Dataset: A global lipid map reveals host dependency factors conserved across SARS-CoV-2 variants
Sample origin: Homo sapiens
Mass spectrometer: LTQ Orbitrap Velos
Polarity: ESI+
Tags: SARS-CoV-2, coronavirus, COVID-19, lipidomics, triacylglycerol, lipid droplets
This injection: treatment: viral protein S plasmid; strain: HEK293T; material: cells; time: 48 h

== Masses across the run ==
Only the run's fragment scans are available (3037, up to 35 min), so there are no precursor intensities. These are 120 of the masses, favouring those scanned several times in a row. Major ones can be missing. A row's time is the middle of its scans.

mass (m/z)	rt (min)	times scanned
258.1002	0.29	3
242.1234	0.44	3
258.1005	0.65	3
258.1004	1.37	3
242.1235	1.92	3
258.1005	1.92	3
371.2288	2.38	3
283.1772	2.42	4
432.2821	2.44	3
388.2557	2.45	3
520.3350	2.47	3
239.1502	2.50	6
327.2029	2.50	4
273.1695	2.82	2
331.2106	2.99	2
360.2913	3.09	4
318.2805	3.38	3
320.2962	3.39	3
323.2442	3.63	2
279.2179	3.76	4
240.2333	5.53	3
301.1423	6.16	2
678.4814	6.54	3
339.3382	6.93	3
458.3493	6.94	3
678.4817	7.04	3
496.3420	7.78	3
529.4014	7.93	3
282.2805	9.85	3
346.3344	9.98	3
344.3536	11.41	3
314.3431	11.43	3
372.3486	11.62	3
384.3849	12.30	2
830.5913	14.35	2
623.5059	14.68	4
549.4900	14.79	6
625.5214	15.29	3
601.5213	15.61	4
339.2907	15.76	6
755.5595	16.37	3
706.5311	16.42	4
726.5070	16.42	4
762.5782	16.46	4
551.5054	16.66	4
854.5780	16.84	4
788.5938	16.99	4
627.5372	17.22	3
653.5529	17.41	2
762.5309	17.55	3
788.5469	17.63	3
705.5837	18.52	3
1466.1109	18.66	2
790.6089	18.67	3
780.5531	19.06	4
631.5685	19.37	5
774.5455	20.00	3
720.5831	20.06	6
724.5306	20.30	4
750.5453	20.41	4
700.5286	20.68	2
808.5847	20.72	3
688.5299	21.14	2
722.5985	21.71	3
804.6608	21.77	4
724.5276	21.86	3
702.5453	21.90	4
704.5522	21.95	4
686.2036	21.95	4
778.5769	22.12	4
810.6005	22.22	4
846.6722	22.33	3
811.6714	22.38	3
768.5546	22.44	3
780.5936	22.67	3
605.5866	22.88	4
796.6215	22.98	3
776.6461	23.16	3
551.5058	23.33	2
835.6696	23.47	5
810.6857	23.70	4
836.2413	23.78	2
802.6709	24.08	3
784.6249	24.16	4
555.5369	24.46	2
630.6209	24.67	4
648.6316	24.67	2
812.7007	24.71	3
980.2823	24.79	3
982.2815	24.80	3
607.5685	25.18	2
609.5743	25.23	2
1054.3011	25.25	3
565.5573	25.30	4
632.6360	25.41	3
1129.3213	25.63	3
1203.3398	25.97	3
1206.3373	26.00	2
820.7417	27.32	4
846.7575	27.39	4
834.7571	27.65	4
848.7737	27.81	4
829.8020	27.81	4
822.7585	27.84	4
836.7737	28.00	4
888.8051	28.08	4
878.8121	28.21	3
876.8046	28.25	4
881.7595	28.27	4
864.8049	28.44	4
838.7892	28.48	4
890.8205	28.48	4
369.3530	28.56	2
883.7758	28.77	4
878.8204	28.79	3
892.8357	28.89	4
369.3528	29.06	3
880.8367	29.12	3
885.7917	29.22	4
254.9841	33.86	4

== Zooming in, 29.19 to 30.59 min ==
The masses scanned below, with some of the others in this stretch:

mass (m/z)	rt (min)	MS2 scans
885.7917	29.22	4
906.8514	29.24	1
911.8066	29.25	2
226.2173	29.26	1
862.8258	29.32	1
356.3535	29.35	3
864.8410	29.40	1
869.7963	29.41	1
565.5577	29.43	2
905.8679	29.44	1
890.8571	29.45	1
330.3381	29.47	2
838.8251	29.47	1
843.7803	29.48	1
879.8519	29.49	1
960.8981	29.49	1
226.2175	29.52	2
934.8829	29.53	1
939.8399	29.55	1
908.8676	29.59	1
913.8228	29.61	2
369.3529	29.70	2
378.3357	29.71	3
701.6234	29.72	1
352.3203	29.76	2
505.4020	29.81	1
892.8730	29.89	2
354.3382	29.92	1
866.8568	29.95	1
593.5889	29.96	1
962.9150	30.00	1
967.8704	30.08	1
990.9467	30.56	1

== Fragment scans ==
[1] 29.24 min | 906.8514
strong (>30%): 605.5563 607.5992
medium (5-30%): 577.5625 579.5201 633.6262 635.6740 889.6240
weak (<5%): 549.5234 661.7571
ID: The ion is C57H112NO6+. A better scan would help confirm this.

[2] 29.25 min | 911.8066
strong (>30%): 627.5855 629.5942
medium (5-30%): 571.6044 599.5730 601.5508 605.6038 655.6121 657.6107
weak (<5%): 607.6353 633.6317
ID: The ion is C57H108NaO6+. A better scan would help confirm this.

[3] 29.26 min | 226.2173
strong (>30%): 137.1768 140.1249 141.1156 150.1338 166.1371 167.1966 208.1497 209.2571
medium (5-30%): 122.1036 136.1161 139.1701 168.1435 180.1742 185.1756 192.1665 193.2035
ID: Tentative composition C14H28NO+. A better scan would help confirm this. Some main peaks are unassigned, so the spectrum may be mixed.

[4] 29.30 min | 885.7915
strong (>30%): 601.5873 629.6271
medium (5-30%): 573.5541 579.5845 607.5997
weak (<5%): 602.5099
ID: The ion is C55H106NaO6+. A better scan would help confirm this.

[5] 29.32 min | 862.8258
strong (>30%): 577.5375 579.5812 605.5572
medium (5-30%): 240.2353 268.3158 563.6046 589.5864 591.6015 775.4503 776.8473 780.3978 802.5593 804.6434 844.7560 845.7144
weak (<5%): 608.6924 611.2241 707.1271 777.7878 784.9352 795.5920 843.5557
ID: Tentative composition C55H108NO5+. A better scan would help confirm this.

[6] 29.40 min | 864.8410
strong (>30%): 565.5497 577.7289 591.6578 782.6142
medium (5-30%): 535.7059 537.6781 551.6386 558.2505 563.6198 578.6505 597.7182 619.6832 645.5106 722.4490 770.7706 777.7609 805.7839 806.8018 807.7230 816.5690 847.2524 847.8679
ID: Tentative composition C55H110NO5+.

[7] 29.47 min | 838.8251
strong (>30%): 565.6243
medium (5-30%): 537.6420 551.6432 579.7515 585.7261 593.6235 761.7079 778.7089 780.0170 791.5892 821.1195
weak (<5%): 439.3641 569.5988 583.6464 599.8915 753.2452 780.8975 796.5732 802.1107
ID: Tentative composition C53H108NO5+. A better scan would help confirm this.

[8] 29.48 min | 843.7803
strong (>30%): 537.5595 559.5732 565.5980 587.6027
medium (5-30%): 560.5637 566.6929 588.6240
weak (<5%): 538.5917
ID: Tentative composition C53H104NaO5+. Another ion of the same compound would help confirm this.

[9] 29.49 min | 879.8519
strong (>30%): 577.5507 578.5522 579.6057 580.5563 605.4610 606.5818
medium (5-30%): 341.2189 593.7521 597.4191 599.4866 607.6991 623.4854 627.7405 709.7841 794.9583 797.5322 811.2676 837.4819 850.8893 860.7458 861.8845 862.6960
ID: Tentative composition C55H111N2O5+. Another ion of the same compound would help confirm this.

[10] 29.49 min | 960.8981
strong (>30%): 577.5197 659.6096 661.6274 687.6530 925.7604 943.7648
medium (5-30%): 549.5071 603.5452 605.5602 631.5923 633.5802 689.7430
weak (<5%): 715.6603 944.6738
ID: The ion is C61H118NO6+. A better scan would help confirm this.

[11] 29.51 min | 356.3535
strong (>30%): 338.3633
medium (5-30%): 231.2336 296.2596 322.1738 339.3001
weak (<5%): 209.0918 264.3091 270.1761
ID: The ion is C22H46NO2+. Some main peaks are unassigned, so the spectrum may be mixed.

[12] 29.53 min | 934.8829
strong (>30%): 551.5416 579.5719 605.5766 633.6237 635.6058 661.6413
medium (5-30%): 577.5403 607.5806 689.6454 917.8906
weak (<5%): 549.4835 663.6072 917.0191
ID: The ion is C59H116NO6+.
Peaks:
  m/z 689.6454 C45H85O4+
  m/z 579.5719 C38H75O3+
  m/z 551.5416 C36H71O3+

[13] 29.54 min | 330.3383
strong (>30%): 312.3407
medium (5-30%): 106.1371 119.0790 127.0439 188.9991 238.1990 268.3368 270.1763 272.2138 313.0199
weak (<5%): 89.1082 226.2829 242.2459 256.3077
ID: Tentative composition C20H44NO2+. Some main peaks are unassigned, so the spectrum may be mixed.

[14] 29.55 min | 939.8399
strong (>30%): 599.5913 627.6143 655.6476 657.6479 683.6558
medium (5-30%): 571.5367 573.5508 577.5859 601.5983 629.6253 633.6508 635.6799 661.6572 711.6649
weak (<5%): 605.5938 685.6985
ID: Tentative composition C59H112NaO6+. A better scan would help confirm this.

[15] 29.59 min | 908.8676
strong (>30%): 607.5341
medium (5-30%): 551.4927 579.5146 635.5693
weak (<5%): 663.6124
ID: The ion is C57H114NO6+. Some main peaks are unassigned, so the spectrum may be mixed.

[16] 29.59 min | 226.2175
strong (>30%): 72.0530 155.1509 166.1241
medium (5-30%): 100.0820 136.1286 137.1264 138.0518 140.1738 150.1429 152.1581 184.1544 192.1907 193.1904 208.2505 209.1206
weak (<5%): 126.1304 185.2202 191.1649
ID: Tentative composition C14H28NO+. A better scan would help confirm this. Some main peaks are unassigned, so the spectrum may be mixed.

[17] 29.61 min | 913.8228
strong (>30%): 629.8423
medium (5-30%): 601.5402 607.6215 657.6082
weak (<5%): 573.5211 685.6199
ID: The ion is C57H110NaO6+. A better scan would help confirm this.

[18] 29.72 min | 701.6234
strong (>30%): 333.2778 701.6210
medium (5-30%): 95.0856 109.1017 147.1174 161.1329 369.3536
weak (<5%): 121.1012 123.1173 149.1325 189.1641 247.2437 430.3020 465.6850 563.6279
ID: A weak lead: CE 20:1, C47H82O2, [M+Na]+.
Peaks:
  m/z 701.6210 precursor
  m/z 369.3536 C27H45+
  m/z 333.2778 C20H38NaO2+
  m/z 161.1329 C12H17+
  m/z 149.1325 C11H17+
  m/z 147.1174 C11H15+
  m/z 109.1017 C8H13+
  m/z 95.0856 C7H11+

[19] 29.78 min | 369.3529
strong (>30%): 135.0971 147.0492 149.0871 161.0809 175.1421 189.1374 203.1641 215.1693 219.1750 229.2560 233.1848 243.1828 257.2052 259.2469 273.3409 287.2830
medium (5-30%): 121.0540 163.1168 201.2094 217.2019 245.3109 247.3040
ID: The ion is C27H45+. A better scan would help confirm this. Some main peaks are unassigned, so the spectrum may be mixed.

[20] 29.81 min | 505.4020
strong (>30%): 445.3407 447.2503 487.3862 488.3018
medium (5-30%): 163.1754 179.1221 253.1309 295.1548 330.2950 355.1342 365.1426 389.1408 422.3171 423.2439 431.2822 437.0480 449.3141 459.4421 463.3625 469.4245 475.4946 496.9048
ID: Tentative composition C30H53N2O4+. A better scan would help confirm this.

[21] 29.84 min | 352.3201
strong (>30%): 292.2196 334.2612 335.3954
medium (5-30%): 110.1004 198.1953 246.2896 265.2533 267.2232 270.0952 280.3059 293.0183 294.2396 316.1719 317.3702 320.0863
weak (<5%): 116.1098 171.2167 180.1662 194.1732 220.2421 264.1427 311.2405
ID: The ion is C20H43NNaO2+. Another ion of the same compound would help confirm this. Some main peaks are unassigned, so the spectrum may be mixed.

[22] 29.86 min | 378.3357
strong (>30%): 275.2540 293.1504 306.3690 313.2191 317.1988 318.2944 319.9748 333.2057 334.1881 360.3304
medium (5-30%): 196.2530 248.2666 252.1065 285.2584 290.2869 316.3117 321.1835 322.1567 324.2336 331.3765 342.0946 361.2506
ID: Tentative composition C22H45NNaO2+. Another ion of the same compound would help confirm this. Some main peaks are unassigned, so the spectrum may be mixed.

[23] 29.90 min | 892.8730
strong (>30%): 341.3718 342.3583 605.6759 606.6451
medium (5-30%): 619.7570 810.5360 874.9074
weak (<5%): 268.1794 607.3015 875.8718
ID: Tentative composition C57H114NO5+. A better scan would help confirm this.

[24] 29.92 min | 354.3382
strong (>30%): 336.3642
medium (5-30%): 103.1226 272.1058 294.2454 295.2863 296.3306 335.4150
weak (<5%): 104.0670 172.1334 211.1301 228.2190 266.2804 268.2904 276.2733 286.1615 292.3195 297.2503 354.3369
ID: Tentative composition C22H44NO2+. Some main peaks are unassigned, so the spectrum may be mixed.

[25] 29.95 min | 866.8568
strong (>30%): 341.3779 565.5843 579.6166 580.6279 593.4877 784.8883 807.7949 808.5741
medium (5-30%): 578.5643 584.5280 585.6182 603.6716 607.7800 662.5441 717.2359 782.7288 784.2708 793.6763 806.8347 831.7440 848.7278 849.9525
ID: Tentative composition C55H112NO5+. A better scan would help confirm this.

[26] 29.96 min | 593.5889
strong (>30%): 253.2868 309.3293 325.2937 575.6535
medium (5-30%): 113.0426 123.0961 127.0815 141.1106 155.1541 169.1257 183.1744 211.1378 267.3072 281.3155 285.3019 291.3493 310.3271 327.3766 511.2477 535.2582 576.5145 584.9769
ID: Tentative composition C39H77O3+. A better scan would help confirm this. Some main peaks are unassigned, so the spectrum may be mixed.

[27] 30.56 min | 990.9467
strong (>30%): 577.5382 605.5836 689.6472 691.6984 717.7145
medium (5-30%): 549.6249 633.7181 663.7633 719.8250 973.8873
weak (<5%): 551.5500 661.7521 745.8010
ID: Tentative composition C63H124NO6+.
Peaks:
  m/z 717.7145 C48H93O3+
  m/z 691.6984 C46H91O3+
  m/z 689.6472 C45H85O4+

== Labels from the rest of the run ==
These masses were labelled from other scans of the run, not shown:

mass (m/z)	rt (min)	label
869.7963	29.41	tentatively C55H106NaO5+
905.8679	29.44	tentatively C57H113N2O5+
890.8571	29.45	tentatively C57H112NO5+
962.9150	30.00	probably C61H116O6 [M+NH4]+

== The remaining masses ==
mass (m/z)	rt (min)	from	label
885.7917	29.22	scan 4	probably C55H106NaO6+
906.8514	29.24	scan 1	probably C57H112NO6+
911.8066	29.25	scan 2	probably C57H108NaO6+
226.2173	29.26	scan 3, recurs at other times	tentatively C14H28NO+ (the spectrum may be mixed) (perhaps background, or a peak's tail)
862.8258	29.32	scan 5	tentatively C55H108NO5+
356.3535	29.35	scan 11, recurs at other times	probably C22H46NO2+ (the spectrum may be mixed) (perhaps background, or a peak's tail)
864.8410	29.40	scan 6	tentatively C55H110NO5+
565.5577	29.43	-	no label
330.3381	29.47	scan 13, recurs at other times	tentatively C20H44NO2+ (the spectrum may be mixed) (perhaps background, or a peak's tail)
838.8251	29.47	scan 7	tentatively C53H108NO5+
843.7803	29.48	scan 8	tentatively C53H104NaO5+
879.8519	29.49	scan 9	tentatively C55H111N2O5+
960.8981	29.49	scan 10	probably C61H118NO6+
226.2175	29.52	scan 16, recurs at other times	tentatively C14H28NO+ (the spectrum may be mixed) (perhaps background, or a peak's tail)
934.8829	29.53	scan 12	C59H116NO6+
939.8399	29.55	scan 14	tentatively C59H112NaO6+
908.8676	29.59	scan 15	probably C57H114NO6+ (the spectrum may be mixed)
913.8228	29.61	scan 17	probably C57H110NaO6+
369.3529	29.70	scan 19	probably C27H45+ (the spectrum may be mixed)
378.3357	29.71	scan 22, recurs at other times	tentatively C22H45NNaO2+ (the spectrum may be mixed) (perhaps background, or a peak's tail)
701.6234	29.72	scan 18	tentatively CE 20:1, C47H82O2 [M+Na]+
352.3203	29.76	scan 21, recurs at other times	probably C20H43NNaO2+ (the spectrum may be mixed) (perhaps background, or a peak's tail)
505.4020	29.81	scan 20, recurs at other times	tentatively C30H53N2O4+ (perhaps background, or a peak's tail)
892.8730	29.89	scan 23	tentatively C57H114NO5+
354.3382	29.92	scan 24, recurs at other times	tentatively C22H44NO2+ (the spectrum may be mixed) (perhaps background, or a peak's tail)
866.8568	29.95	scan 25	tentatively C55H112NO5+
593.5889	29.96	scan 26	tentatively C39H77O3+ (the spectrum may be mixed)
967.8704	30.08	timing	probably [M+Na]+ of the molecule that gives 962.9150 (C61H116O6)
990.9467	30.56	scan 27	tentatively C63H124NO6+

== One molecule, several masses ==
- At 30.00 min, 2 masses probably come from one molecule, C61H116O6: 962.9150 [M+NH4]+ and 967.8704 [M+Na]+.